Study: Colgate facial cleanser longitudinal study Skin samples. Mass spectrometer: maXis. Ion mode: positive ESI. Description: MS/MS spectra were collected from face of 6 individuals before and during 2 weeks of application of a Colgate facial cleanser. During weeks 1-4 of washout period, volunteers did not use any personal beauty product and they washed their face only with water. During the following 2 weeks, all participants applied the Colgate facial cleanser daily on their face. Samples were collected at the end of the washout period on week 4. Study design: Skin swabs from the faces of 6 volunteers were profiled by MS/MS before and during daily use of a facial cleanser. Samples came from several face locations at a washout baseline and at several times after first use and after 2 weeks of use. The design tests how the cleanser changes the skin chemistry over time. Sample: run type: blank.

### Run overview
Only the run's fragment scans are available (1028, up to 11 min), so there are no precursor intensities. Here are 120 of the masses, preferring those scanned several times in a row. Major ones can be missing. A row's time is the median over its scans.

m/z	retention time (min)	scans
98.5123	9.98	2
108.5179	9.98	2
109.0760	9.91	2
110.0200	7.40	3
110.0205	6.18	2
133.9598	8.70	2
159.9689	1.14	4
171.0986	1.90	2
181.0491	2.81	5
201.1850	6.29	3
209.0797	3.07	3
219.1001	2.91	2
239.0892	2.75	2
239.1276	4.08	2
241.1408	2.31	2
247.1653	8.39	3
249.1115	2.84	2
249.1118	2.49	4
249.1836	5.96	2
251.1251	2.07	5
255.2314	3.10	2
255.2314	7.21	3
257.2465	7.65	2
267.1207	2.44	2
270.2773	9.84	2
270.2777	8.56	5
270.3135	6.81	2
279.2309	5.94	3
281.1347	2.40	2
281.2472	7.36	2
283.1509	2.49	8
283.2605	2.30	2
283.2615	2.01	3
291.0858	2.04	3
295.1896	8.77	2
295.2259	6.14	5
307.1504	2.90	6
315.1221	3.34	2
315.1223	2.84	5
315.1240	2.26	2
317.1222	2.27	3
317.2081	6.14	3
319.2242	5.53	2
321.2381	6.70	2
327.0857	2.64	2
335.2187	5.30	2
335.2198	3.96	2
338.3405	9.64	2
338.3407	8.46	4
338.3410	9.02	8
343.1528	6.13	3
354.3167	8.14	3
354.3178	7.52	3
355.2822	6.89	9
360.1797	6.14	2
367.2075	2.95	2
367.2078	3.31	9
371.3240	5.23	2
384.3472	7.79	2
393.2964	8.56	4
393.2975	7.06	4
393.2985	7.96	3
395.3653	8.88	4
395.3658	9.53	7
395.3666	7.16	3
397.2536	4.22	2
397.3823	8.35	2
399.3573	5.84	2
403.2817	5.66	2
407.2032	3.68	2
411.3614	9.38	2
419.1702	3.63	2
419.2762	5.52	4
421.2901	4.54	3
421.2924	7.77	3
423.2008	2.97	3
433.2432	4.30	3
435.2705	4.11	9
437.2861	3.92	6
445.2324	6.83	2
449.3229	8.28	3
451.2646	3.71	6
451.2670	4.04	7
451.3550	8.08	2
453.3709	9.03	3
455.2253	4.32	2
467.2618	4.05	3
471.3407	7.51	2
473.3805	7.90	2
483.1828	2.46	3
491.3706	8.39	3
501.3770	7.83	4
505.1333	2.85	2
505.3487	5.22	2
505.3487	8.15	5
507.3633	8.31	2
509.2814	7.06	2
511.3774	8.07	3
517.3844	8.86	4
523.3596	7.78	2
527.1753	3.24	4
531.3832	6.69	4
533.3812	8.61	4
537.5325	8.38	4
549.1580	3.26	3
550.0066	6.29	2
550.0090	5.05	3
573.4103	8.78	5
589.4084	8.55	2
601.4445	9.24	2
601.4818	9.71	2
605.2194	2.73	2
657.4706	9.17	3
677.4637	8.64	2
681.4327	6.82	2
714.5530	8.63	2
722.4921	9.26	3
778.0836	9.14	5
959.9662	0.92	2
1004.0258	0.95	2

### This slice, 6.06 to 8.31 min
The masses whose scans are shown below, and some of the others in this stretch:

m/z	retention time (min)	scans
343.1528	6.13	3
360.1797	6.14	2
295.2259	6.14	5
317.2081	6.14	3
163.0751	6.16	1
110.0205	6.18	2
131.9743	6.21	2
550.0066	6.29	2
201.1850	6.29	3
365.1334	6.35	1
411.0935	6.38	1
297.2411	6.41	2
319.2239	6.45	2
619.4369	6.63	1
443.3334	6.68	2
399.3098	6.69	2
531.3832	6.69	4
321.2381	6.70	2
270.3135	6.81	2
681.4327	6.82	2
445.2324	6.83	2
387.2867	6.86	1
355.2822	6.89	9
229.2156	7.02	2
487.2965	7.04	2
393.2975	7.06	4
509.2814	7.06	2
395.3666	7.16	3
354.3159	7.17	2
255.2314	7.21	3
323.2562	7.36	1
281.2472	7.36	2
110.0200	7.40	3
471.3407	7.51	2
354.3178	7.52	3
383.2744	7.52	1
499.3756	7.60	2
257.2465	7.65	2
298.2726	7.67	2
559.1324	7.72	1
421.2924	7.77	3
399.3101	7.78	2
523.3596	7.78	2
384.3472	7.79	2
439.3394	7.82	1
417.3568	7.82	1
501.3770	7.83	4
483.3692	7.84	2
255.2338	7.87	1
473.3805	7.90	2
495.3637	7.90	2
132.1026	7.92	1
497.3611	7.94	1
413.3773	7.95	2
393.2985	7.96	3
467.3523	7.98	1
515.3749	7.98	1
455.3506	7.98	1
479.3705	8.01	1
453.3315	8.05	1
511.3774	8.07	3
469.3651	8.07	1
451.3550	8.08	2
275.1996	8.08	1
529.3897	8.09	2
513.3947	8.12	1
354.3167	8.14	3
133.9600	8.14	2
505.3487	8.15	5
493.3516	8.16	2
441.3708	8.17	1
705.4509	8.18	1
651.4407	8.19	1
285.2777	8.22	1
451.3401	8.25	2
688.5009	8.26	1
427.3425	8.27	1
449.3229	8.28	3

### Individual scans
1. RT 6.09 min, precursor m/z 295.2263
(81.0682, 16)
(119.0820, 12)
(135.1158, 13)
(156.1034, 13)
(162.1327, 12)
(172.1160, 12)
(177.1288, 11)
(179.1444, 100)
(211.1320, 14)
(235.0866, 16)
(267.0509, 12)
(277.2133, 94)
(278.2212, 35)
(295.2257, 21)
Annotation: Ion formula C18H31O3+; adduct and structure open. This scan alone may not settle the call.

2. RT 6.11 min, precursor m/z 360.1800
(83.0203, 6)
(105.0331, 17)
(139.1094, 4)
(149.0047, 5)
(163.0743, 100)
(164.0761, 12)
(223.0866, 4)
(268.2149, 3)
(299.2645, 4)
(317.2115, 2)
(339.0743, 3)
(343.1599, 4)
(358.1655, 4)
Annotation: Tentatively Di(propylene glycol) dibenzoate, CC(COCC(C)OC(=O)c1ccccc1)OC(=O)c1ccccc1 or a related isomer (C20H22O5, [M+NH4]+). This scan alone may not settle the call.
Possible structures for C20H22O5 [M+NH4]+ (probability):
- Di(propylene glycol) dibenzoate, CC(COCC(C)OC(=O)c1ccccc1)OC(=O)c1ccccc1: 0.26
- 2-(2-benzoyloxypropoxy)propyl benzoate, CC(COC(=O)c1ccccc1)OCC(C)OC(=O)c1ccccc1: 0.09
- 2-(1-benzoyloxypropan-2-yloxy)propyl benzoate, CC(COC(=O)c1ccccc1)OC(C)COC(=O)c1ccccc1: 0.08
- 3-(3-benzoyloxypropoxy)propyl benzoate, O=C(OCCCOCCCOC(=O)c1ccccc1)c1ccccc1: 0.06
- other: 0.51

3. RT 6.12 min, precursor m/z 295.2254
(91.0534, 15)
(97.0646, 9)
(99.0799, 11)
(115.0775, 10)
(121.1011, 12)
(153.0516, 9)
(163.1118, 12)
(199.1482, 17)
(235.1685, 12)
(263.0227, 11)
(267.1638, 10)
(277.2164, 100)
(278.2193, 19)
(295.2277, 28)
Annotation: Losses from the precursor: H2O to 277.2164. Likely formula C18H30O3 ([M+H]+, ion C18H31O3+). Likely class: Fatty Acyls.

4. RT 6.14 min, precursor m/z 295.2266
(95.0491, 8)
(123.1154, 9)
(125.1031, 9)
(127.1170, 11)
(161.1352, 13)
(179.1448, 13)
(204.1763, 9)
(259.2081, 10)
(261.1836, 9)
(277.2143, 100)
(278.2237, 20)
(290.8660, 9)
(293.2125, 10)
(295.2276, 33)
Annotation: Ion formula C18H31O3+; adduct and structure open.

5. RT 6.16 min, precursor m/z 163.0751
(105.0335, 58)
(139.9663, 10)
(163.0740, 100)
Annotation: Likely formula C10H10O2 ([M+H]+, ion C10H11O2+). This scan alone may not settle the call.
Possible structures for C10H10O2 [M+H]+ (probability):
- Allyl benzoate, C=CCOC(=O)c1ccccc1: 0.28
- Benzoylacetone, CC(=O)CC(=O)c1ccccc1: 0.14
- 1-(7-methoxycyclohepta-1,3,4,6-tetraen-1-yl)ethanone, COC1=CC=C=CC=C1C(C)=O: 0.11
- other: 0.47

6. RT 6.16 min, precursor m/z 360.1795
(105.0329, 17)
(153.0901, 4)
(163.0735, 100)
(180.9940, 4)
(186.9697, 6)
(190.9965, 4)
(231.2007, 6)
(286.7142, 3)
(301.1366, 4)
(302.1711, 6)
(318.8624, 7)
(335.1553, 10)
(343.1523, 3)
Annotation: Ion formula C20H26NO5+; adduct and structure open. This scan alone may not settle the call. Much of the strong signal is not assigned to this ion.

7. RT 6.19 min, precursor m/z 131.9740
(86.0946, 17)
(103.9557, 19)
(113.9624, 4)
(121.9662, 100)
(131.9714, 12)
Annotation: Reads as iron adduct ion (FeC2H6NO2+). This scan alone may not settle the call.

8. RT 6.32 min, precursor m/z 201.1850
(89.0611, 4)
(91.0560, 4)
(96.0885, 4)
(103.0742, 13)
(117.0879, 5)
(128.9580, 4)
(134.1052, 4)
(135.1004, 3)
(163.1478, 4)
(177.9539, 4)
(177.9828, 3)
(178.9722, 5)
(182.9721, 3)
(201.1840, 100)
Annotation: Likely formula C12H24O2 ([M+H]+, ion C12H25O2+).

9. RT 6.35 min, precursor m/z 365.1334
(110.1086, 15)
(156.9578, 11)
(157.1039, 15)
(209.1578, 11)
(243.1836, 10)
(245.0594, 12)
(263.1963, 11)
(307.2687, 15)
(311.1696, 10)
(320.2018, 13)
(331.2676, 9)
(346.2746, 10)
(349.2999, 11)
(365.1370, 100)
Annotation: Ion formula probably C20H22NaO5+. This ion alone may not settle the call.

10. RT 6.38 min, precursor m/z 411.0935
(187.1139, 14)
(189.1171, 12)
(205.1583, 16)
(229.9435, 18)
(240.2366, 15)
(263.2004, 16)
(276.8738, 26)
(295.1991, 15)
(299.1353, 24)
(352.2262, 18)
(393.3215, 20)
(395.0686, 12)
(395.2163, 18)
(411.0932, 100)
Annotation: Ion formula probably C20H15F3N2NaO3+. This ion alone may not settle the call. Much of the strong signal is not assigned to this ion.

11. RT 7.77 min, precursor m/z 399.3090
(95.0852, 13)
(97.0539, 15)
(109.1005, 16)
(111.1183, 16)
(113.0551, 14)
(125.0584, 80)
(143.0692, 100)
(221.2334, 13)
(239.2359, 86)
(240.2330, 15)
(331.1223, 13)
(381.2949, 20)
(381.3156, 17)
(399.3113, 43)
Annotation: Ion formula C23H43O5+; adduct and structure open.

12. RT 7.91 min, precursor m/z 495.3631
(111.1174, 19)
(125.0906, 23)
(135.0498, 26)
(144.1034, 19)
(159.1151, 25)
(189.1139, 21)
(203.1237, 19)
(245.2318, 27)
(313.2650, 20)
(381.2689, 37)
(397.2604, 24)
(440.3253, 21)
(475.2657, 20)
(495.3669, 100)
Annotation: Ion formula C27H52NaO6+; adduct and structure open. This ion alone may not settle the call. Much of the strong signal is not assigned to this ion.

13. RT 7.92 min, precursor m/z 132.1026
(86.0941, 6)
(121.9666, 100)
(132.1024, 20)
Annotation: Ion formula probably C6H14NO2+. This scan alone may not settle the call. Much of the strong signal is not assigned to this ion.

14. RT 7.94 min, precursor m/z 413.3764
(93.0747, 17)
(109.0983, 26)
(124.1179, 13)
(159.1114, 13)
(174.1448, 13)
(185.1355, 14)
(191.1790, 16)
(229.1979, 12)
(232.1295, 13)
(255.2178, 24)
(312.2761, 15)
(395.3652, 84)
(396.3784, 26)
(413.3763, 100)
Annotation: Losses from the precursor: H2O to 395.3652. Ion formula C29H49O+; adduct and structure open.

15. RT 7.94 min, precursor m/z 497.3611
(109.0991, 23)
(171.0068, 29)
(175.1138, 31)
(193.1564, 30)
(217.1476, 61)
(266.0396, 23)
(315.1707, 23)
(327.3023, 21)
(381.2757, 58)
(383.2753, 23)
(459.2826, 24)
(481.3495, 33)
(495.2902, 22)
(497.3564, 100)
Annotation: Ion formula C30H50NaO4+; adduct and structure open. This scan alone may not settle the call. Much of the strong signal is not assigned to this ion.

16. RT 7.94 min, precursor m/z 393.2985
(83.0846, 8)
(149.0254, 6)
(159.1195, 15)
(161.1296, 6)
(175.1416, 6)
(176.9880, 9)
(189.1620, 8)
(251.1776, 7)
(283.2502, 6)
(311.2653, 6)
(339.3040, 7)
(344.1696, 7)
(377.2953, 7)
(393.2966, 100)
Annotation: Ion formula probably C24H41O4+. This scan alone may not settle the call.

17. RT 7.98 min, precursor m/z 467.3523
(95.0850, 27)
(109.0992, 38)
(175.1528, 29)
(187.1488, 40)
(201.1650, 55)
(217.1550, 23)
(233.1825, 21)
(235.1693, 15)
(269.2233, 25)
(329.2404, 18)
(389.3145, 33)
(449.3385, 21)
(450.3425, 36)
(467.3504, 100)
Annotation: Ion formula probably C31H47O3+. Much of the strong signal is not assigned to this ion.

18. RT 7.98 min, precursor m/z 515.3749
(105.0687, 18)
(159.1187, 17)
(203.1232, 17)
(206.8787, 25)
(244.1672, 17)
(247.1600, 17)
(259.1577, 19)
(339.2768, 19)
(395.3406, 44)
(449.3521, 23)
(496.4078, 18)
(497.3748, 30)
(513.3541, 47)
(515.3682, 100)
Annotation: Ion formula probably C32H51O5+. This scan alone may not settle the call. Much of the strong signal is not assigned to this ion.

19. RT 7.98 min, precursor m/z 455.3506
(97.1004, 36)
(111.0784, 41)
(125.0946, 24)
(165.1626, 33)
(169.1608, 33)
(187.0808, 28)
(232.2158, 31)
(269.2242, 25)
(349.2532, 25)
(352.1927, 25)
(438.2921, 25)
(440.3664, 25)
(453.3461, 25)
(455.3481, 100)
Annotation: Ion formula probably C30H47O3+. Much of the strong signal is not assigned to this ion.

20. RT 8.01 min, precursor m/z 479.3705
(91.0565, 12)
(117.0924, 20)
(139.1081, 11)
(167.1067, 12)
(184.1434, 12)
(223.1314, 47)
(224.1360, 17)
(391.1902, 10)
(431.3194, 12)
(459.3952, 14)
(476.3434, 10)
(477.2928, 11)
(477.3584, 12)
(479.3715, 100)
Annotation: Ion formula probably C29H51O5+. This scan alone may not settle the call.

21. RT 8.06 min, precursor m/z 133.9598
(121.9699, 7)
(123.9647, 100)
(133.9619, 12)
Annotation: Likely inorganic or metal-containing ion. This scan alone may not settle the call.

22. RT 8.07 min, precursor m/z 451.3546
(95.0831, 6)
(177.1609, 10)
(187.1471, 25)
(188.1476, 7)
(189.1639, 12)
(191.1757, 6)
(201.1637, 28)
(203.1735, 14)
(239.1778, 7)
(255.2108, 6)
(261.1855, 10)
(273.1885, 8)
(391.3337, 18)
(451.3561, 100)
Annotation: Ion formula C31H47O2+; adduct and structure open. Likely class: Prenol lipids.
Possible structures for C31H48O3 [M+H-H2O]+ (probability):
- methyl betulonate, C=C(C)C1CCC2(C(=O)OC)CCC3(C)C(CCC4C5(C)CCC(=O)C(C)(C)C5CCC43C)C12: 0.07
- COC(=O)C12CCC(C)(C)CC1C1=CCC3C4(C)CC=CC(C)(C)C4CCC3(C)C1(C)CC2O: 0.03
- other: 0.90

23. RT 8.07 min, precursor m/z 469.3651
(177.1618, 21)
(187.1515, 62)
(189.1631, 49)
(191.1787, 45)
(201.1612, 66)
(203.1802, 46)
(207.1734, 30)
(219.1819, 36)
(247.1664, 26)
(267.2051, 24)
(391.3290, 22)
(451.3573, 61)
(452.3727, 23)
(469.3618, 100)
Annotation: Losses from the precursor: H2O to 451.3573. No confident formula. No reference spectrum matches.

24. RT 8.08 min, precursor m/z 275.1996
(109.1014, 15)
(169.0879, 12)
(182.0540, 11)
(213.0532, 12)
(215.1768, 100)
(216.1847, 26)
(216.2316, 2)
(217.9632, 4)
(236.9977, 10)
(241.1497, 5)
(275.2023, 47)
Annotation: Ion formula probably C18H27O2+. This scan alone may not settle the call. Much of the strong signal is not assigned to this ion.

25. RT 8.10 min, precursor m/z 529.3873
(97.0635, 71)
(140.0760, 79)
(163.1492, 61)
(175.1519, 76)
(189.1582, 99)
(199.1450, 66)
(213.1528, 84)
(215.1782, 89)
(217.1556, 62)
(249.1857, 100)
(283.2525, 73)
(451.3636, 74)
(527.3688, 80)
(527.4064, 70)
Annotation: Ion formula C33H53O5+; adduct and structure open. This scan alone may not settle the call. Much of the strong signal is not assigned to this ion.

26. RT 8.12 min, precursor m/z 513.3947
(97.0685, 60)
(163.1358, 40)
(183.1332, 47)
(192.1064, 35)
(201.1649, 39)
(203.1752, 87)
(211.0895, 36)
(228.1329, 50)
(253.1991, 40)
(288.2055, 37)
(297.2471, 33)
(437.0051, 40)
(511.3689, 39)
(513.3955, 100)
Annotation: Ion formula C33H53O4+; adduct and structure open. This scan alone may not settle the call. Much of the strong signal is not assigned to this ion.

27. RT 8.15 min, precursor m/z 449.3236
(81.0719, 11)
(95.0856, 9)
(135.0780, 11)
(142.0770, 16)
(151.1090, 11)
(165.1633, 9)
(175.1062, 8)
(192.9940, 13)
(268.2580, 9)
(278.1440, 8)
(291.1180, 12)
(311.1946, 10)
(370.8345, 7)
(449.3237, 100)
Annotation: Ion formula probably C25H46NaO5+. This ion alone may not settle the call.

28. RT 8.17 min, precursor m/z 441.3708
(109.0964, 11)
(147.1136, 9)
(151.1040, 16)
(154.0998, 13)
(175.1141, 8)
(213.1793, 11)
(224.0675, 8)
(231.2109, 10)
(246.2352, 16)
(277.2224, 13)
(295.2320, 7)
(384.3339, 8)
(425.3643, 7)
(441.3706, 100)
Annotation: Ion formula probably C30H49O2+. This scan alone may not settle the call.

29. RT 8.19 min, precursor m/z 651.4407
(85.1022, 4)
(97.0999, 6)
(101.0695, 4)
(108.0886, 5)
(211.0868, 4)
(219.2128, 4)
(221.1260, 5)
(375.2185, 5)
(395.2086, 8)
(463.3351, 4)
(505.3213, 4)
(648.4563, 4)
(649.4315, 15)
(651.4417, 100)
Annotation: Fragments with one fitting formula: 101.0695 C4H9N2O+, 97.0999 C7H13+, 85.1022 C6H13+. No confident formula. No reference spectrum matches.

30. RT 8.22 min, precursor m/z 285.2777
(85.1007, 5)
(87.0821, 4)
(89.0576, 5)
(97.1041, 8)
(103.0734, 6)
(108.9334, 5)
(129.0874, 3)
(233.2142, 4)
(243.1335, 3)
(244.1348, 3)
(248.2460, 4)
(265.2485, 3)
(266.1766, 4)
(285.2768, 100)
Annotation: Ion formula probably C18H37O2+.

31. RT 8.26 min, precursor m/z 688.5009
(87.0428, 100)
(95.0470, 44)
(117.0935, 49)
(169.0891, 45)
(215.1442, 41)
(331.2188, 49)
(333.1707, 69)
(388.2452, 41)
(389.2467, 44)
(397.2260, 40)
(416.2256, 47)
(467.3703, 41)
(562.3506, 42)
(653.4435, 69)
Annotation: Ion formula probably C37H70NO10+. This scan alone may not settle the call.

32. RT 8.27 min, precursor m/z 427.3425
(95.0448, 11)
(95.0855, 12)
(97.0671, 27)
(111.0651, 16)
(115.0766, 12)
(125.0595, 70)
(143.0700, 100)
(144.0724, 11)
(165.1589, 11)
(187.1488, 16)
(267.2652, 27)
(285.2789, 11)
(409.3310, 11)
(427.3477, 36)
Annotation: Losses from the precursor: H2O to 409.3310. Ion formula probably C25H47O5+.

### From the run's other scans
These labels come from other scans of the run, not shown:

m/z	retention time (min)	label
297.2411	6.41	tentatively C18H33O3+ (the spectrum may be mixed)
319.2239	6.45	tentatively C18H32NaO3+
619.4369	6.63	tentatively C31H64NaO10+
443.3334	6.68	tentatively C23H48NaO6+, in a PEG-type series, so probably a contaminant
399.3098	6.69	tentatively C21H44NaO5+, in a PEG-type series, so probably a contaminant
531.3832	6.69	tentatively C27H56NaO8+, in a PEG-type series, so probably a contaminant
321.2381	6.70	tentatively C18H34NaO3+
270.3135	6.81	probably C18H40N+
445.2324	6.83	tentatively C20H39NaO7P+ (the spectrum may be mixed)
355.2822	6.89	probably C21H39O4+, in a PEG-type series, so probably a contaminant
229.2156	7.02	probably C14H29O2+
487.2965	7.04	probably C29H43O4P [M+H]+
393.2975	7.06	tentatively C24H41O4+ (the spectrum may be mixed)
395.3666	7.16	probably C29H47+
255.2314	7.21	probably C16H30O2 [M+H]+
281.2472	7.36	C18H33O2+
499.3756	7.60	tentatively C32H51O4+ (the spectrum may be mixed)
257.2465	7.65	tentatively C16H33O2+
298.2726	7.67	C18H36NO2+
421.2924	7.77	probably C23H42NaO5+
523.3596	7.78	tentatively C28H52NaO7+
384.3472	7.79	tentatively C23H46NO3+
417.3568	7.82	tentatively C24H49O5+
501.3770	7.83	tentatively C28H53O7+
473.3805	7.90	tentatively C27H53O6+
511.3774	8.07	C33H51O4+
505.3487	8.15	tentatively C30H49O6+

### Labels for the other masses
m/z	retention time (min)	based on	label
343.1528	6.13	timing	probably [M+H]+ of the molecule that gives 360.1797 (tentatively Di(propylene glycol) dibenzoate or an isomer), usually a lab contaminant
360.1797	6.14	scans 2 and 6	tentatively Di(propylene glycol) dibenzoate or an isomer, C20H22O5 [M+NH4]+, usually a lab contaminant
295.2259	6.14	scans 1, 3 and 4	probably C18H30O3 [M+H]+
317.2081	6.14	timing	probably [M+Na]+ of the molecule that gives 295.2259 (C18H30O3)
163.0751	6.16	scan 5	probably C10H10O2 [M+H]+
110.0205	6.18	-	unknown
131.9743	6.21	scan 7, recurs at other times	probably an iron adduct ion (perhaps background, or a peak's tail)
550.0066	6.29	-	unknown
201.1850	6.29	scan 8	probably C12H24O2 [M+H]+
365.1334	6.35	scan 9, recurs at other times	tentatively C20H22NaO5+ (perhaps background, or a peak's tail)
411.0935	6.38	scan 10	tentatively C20H15F3N2NaO3+ (the spectrum may be mixed)
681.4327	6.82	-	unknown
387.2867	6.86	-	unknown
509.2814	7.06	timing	probably [M+Na]+ of the molecule that gives 487.2965 (C29H43O4P)
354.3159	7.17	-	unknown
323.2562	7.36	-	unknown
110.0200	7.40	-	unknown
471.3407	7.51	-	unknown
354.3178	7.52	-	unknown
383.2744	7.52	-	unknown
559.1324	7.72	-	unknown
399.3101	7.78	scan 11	C23H43O5+
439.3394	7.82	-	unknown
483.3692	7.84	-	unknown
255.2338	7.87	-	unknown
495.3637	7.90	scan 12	probably C27H52NaO6+ (the spectrum may be mixed)
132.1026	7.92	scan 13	tentatively C6H14NO2+ (the spectrum may be mixed)
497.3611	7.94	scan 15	probably C30H50NaO4+ (the spectrum may be mixed)
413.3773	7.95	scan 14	probably C29H49O+
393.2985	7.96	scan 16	tentatively C24H41O4+
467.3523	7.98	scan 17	tentatively C31H47O3+ (the spectrum may be mixed)
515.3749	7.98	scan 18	tentatively C32H51O5+ (the spectrum may be mixed)
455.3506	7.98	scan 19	tentatively C30H47O3+ (the spectrum may be mixed)
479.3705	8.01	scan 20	tentatively C29H51O5+
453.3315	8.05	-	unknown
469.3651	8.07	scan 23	unknown
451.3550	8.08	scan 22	C31H47O2+
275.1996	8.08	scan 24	tentatively C18H27O2+ (the spectrum may be mixed)
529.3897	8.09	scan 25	probably C33H53O5+ (the spectrum may be mixed)
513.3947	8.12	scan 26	probably C33H53O4+ (the spectrum may be mixed)
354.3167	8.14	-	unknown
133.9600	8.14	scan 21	probably an inorganic or metal-containing ion
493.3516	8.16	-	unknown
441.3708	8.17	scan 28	tentatively C30H49O2+
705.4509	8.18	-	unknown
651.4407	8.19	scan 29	unknown
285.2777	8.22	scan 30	tentatively C18H37O2+
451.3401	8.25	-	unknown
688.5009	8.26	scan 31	tentatively C37H70NO10+
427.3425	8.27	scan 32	tentatively C25H47O5+
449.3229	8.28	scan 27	tentatively C25H46NaO5+

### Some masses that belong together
- At 6.14 min, 2 masses probably come from one molecule, tentatively Di(propylene glycol) dibenzoate or an isomer (C20H22O5), usually a lab contaminant: 360.1797 [M+NH4]+ and 343.1528 [M+H]+.
- At 6.14 min, 2 masses probably come from one molecule, C18H30O3: 295.2259 [M+H]+ and 317.2081 [M+Na]+.
- At 7.04 min, 2 masses probably come from one molecule, C29H43O4P: 487.2965 [M+H]+ and 509.2814 [M+Na]+.